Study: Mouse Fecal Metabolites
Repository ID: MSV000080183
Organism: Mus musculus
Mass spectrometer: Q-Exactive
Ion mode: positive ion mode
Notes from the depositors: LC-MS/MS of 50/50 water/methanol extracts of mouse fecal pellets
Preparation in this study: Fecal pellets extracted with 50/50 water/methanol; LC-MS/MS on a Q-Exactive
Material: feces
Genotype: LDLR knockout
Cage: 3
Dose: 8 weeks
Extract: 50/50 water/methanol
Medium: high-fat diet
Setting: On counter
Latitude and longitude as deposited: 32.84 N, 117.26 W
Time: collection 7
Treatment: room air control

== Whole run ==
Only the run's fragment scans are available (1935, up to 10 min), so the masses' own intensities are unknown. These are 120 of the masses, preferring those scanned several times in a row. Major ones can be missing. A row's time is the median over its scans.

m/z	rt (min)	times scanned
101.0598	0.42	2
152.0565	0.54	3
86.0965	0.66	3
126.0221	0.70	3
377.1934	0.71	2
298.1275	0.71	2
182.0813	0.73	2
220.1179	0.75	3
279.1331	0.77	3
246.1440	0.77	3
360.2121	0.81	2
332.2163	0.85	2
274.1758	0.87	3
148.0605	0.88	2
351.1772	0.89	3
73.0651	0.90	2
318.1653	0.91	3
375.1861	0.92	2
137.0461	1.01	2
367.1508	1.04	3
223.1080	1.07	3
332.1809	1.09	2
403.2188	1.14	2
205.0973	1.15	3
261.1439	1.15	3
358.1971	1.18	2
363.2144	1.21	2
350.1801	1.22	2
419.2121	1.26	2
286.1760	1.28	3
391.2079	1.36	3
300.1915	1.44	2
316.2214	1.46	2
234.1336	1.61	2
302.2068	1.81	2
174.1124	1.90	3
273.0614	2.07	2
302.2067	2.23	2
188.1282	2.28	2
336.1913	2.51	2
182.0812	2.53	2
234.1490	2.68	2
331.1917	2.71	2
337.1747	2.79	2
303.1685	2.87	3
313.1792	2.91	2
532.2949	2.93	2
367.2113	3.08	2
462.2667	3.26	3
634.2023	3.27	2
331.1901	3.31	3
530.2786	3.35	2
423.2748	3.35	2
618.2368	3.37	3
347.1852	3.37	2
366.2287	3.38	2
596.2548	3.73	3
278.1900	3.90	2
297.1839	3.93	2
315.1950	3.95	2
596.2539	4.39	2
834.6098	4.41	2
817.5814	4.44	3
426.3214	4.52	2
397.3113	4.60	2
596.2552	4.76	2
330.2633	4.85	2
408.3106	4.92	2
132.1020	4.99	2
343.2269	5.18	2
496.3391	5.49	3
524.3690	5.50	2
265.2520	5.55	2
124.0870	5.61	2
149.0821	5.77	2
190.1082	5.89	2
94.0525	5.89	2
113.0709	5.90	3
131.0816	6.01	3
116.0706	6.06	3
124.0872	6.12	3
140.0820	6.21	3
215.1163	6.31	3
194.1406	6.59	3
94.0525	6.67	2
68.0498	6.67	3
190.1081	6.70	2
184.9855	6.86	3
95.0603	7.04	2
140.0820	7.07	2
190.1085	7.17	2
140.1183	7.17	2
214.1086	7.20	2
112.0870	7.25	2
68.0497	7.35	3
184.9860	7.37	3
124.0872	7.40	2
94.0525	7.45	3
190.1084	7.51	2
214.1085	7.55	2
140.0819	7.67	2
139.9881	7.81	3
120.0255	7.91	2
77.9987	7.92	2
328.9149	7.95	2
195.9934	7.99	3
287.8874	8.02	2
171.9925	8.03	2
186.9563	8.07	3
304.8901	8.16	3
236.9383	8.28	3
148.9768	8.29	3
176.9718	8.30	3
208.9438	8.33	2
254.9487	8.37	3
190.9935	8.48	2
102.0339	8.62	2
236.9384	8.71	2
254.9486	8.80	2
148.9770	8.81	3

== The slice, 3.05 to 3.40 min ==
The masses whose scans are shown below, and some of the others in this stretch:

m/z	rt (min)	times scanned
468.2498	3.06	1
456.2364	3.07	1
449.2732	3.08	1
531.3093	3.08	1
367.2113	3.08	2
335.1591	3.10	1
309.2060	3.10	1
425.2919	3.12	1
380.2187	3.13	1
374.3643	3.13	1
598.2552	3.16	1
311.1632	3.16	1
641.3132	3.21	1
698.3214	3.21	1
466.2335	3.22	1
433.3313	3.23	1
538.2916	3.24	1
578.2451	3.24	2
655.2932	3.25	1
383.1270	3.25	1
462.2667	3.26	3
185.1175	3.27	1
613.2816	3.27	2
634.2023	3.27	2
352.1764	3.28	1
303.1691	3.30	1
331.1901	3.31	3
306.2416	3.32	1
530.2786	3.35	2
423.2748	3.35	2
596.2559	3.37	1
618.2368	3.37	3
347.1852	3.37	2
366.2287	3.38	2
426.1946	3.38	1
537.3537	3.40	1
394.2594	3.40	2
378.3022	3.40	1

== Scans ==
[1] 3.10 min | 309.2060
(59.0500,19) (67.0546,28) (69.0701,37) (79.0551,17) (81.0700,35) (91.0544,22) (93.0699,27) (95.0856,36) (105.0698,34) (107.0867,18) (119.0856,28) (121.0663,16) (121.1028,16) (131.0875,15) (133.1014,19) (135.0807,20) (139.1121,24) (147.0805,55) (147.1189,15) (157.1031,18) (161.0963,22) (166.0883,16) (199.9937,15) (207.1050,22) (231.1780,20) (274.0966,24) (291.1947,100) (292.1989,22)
Precursor loses H2O to 291.1947. Fragments with one fitting formula: 119.0856 C9H11+, 105.0698 C8H9+, 95.0856 C7H11+, 81.0700 C6H9+, 69.0701 C5H9+. Formula: undetermined. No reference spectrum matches.

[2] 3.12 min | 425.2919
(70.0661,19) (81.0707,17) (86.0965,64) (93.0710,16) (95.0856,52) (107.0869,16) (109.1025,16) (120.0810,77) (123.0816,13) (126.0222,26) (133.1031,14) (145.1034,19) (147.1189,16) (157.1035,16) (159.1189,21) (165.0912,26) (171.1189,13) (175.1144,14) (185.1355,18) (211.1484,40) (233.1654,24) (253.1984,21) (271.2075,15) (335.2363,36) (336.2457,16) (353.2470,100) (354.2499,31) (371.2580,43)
Fragments with one fitting formula: 120.0810 C8H10N+, 95.0856 C7H11+, 86.0965 C5H12N+, 81.0707 C6H9+, 70.0661 C4H8N+. Commonly read as 120.0810 (phenylalanine immonium), 86.0965 (leucine or isoleucine immonium), 70.0661 (proline immonium), though other structures fit. Formula: undetermined. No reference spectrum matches.

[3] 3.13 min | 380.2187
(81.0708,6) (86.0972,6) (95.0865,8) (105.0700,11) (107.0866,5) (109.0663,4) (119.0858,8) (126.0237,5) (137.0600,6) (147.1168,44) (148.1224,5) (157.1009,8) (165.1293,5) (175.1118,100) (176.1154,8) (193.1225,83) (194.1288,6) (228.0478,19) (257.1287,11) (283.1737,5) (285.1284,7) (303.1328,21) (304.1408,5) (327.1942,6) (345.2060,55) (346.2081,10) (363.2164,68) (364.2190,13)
Fragments with one fitting formula: 157.1009 C12H13+, 147.1168 C11H15+, 119.0858 C9H11+, 105.0700 C8H9+, 95.0865 C7H11+. Formula: undetermined. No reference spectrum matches.

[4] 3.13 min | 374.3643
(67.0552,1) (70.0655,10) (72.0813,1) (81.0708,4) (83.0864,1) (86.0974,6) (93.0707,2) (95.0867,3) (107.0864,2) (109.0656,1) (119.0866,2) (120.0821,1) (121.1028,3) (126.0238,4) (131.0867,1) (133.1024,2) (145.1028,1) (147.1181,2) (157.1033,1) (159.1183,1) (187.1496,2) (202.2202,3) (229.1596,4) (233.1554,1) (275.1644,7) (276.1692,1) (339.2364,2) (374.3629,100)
Fragments with one fitting formula: 107.0864 C8H11+, 93.0707 C7H9+, 86.0974 C5H12N+, 81.0708 C6H9+, 70.0655 C4H8N+. Commonly read as 86.0974 (leucine or isoleucine immonium), 70.0655 (proline immonium), though other structures fit. Formula: undetermined. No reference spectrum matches.

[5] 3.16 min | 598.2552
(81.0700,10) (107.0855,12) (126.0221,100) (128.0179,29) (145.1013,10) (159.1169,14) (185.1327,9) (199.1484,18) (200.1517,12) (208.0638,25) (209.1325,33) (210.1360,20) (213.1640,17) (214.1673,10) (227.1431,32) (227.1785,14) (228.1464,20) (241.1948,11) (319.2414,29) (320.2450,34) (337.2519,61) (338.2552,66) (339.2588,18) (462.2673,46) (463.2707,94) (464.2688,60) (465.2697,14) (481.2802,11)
Fragments with one fitting formula: 159.1169 C12H15+, 145.1013 C11H13+, 107.0855 C8H11+, 81.0700 C6H9+. Formula: undetermined. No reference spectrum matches.

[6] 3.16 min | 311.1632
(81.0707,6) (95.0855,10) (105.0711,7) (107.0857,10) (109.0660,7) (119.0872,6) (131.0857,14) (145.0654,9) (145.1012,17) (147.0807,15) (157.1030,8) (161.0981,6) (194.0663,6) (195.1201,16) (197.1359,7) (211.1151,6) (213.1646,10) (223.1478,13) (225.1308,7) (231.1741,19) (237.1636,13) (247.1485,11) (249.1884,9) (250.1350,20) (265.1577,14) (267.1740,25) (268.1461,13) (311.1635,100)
Precursor loses CO2 to 267.1740, CH2O2 to 265.1577, CH2O2 + H2O to 247.1485, C2H2O3 to 237.1636. Tentative composition C20H23O3+. This scan alone may not settle the call. Confidence 0.69.

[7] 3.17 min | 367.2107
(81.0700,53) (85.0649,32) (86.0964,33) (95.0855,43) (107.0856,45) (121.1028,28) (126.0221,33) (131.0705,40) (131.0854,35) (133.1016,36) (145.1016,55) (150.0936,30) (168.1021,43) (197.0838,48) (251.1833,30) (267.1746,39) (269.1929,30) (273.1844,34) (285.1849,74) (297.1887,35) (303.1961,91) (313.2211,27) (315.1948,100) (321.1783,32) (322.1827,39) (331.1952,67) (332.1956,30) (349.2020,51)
Precursor loses H2O to 349.2020, CH2O2 + H2O to 303.1961. Fragments with one fitting formula: 145.1016 C11H13+, 131.0705 C6H11O3+, 107.0856 C8H11+, 95.0855 C7H11+, 81.0700 C6H9+. Formula: undetermined. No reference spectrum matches.

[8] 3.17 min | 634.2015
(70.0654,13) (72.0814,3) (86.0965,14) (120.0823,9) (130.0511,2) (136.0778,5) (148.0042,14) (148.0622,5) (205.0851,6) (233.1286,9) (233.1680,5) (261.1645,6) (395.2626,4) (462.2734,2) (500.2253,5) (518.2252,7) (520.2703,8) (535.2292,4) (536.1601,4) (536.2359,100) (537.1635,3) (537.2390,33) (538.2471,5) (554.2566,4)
Fragments with one fitting formula: 86.0965 C5H12N+, 70.0654 C4H8N+. Formula: undetermined. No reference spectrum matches.

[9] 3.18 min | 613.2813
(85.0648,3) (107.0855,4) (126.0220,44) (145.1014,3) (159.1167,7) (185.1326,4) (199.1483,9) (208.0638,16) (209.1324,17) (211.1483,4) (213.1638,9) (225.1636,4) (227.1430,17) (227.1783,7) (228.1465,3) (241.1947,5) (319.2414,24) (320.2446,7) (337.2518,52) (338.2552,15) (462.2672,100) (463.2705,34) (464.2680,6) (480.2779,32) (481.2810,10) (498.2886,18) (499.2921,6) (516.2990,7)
Assigned ions: 462.2672 C22H40NO9+, 126.0220 C2H8NO3S+. [M+NH4]+ of C26H45NO10S2; a weak lead is 3-Sulfocholyltaurine, CC(CCC(=O)NCCS(=O)(=O)O)C1CCC2C3C(O)CC4CC(OS(=O)(=O)O)CCC4(C)C3CC(O)C12C or something close to it. Confidence 0.52. Likely class: Steroids and steroid derivatives.
Ranked candidates for C26H45NO10S2 [M+NH4]+:
  3-Sulfocholyltaurine, CC(CCC(=O)NCCS(=O)(=O)O)C1CCC2C3C(O)CC4CC(OS(=O)(=O)O)CCC4(C)C3CC(O)C12C 0.28
  CC(CCC(=O)NCCS(=O)(=O)O)C1CCC2C3C(OS(=O)(=O)O)CC4CC(O)CCC4(C)C3CC(O)C12C 0.14
  CC(CCC(=O)NCCS(=O)(=O)O)C1CCC2C3C(O)CC4CC(O)CCC4(C)C3CC(OS(=O)(=O)O)C12C (in silico) 0.03
  not listed 0.55

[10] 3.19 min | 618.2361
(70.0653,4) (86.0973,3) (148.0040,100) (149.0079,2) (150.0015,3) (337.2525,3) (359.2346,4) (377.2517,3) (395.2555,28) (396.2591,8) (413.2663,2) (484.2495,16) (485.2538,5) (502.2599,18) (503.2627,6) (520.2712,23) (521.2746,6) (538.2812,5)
[M+Na]+ of C26H45NO10S2; a weak lead is 3-Sulfocholyltaurine, CC(CCC(=O)NCCS(=O)(=O)O)C1CCC2C3C(O)CC4CC(OS(=O)(=O)O)CCC4(C)C3CC(O)C12C or something close to it. Confidence 0.52. Likely class: Steroids and steroid derivatives.
Ranked candidates for C26H45NO10S2 [M+Na]+:
  3-Sulfocholyltaurine, CC(CCC(=O)NCCS(=O)(=O)O)C1CCC2C3C(O)CC4CC(OS(=O)(=O)O)CCC4(C)C3CC(O)C12C 0.14
  CC(CCC(=O)NCCS(=O)(=O)O)C1CCC2C3C(OS(=O)(=O)O)CC4CC(O)CCC4(C)C3CC(O)C12C 0.09
  CC(CCC(=O)NCCS(=O)(=O)O)C1CCC2C3C(OS(=O)(=O)O)C(O)C4CC(O)CCC4(C)C3CCC12C 0.07
  not listed 0.70

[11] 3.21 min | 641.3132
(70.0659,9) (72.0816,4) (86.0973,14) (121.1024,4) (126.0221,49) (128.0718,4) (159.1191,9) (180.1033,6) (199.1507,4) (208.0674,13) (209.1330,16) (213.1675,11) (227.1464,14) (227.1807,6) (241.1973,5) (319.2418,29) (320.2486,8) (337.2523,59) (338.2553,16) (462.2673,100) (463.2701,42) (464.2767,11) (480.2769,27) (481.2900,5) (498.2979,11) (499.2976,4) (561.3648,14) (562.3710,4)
Fragments with one fitting formula: 86.0973 C5H12N+, 70.0659 C4H8N+. Formula: undetermined. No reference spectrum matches.

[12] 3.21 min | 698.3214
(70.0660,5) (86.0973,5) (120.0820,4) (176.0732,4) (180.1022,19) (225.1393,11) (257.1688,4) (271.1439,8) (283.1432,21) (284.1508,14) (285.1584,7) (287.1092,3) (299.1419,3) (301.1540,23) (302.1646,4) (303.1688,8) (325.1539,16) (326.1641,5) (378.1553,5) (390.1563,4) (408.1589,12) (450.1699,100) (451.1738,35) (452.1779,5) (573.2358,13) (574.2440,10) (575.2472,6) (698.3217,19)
Assigned product ions: 573.2358 C28H37N4O7S+, 450.1699 C21H28N3O6S+, 408.1589 C19H26N3O5S+, 180.1022 C10H14NO2+. Likely formula C35H47N5O8S ([M+H]+, ion C35H48N5O8S+). Confidence 0.85. Likely class: Tetrapyrroles and derivatives.

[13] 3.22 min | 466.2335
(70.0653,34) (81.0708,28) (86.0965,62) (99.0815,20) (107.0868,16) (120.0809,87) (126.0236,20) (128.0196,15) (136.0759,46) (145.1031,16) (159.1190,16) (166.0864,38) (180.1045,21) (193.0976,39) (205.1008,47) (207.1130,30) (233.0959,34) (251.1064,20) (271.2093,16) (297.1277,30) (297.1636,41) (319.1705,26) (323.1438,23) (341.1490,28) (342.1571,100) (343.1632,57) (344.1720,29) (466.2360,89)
Ranked ion formulas (unconfirmed): C26H32N3O5+ 0.50. The first would be C26H31N3O5 as [M+H]+. Under C26H32N3O5+: fragments: 343.1632 C19H23N2O4+, 205.1008 C16H13+, 120.0809 C8H10N+, 86.0965 C5H12N+. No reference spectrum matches.

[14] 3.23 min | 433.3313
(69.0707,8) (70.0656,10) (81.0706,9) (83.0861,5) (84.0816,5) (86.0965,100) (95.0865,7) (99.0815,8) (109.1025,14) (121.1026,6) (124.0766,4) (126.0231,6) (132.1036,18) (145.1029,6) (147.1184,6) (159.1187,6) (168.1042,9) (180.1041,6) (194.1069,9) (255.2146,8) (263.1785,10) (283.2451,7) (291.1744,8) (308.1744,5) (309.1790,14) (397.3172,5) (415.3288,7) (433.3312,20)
Fragments with one fitting formula: 95.0865 C7H11+, 86.0965 C5H12N+, 81.0706 C6H9+, 70.0656 C4H8N+, 69.0707 C5H9+. Commonly read as 86.0965 (leucine or isoleucine immonium), though other structures fit. Formula: undetermined. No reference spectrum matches.

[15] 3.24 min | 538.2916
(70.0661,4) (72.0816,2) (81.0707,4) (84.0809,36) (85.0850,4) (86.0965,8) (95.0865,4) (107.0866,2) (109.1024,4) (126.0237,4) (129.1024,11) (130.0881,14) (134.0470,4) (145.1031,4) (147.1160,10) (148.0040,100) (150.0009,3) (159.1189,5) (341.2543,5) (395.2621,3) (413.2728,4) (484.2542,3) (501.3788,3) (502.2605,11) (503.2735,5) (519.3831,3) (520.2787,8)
Fragments with one fitting formula: 86.0965 C5H12N+, 84.0809 C5H10N+. Commonly read as 84.0809 (lysine or pipecolate immonium), though other structures fit. Formula: undetermined. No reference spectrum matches.

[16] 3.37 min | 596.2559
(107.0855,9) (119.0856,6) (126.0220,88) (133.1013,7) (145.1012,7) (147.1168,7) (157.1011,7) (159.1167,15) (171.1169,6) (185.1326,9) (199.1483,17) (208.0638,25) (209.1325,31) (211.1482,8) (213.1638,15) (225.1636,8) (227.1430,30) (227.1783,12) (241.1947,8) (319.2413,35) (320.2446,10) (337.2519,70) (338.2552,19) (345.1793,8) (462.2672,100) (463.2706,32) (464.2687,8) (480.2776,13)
Elutes with scan 10, and the two masses fit one molecule, C26H45NO10S2, as [M+Na]+ there and [M+H]+ here. [M+H]+ of C26H45NO10S2; a weak lead is 3-Sulfocholyltaurine, CC(CCC(=O)NCCS(=O)(=O)O)C1CCC2C3C(O)CC4CC(OS(=O)(=O)O)CCC4(C)C3CC(O)C12C or something close to it. Confidence 0.52. Likely class: Steroids and steroid derivatives.
Ranked candidates for C26H45NO10S2 [M+H]+:
  3-Sulfocholyltaurine, CC(CCC(=O)NCCS(=O)(=O)O)C1CCC2C3C(O)CC4CC(OS(=O)(=O)O)CCC4(C)C3CC(O)C12C 0.40
  CC(CCC(=O)NCCS(=O)(=O)O)C1CCC2C3C(OS(=O)(=O)O)CC4CC(O)CCC4(C)C3CC(O)C12C 0.13
  CC(CCC(=O)NCCS(=O)(=O)O)C1CCC2C3C(OS(=O)(=O)O)C(O)C4CC(O)CCC4(C)C3CCC12C 0.06
  not listed 0.41

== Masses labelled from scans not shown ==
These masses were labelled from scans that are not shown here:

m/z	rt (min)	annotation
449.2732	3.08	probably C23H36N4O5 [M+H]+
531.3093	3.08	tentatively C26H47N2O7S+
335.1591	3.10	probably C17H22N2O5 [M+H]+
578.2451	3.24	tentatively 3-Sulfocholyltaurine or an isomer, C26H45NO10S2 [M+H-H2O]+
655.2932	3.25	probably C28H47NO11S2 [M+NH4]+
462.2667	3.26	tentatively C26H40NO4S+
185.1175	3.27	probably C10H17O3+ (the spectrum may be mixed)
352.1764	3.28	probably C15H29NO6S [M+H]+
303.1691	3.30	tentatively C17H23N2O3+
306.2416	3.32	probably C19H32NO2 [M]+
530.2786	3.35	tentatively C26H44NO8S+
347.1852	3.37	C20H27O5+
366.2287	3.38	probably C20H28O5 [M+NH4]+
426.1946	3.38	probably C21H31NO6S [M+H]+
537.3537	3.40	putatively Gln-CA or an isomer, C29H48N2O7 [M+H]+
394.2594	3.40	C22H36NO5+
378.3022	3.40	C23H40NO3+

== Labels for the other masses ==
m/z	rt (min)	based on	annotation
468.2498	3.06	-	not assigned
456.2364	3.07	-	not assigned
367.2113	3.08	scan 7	not assigned
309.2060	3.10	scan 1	not assigned
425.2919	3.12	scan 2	not assigned
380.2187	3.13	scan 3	not assigned
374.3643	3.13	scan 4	not assigned
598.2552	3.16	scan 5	not assigned
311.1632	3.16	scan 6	tentatively C20H23O3+
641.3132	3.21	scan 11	not assigned
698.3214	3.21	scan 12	probably C35H47N5O8S [M+H]+
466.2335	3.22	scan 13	not assigned
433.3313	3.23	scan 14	not assigned
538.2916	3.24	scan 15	not assigned
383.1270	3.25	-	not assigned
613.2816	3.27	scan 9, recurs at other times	tentatively 3-Sulfocholyltaurine or an isomer, C26H45NO10S2 [M+NH4]+ (perhaps background, or a peak's tail)
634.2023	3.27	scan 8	not assigned
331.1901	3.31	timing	probably [M+H-H2O]+ of the molecule that gives 366.2287 (C20H28O5)
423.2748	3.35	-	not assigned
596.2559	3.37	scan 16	tentatively 3-Sulfocholyltaurine or an isomer, C26H45NO10S2 [M+H]+
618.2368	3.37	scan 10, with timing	probably [M+Na]+ of the molecule that gives 596.2559 (tentatively 3-Sulfocholyltaurine or an isomer)

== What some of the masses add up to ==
- At 3.37 min, 2 masses probably come from one molecule, tentatively 3-Sulfocholyltaurine or an isomer (C26H45NO10S2): 596.2559 [M+H]+ and 618.2368 [M+Na]+.
- At 3.38 min, 2 masses probably come from one molecule, C20H28O5: 366.2287 [M+NH4]+ and 331.1901 [M+H-H2O]+.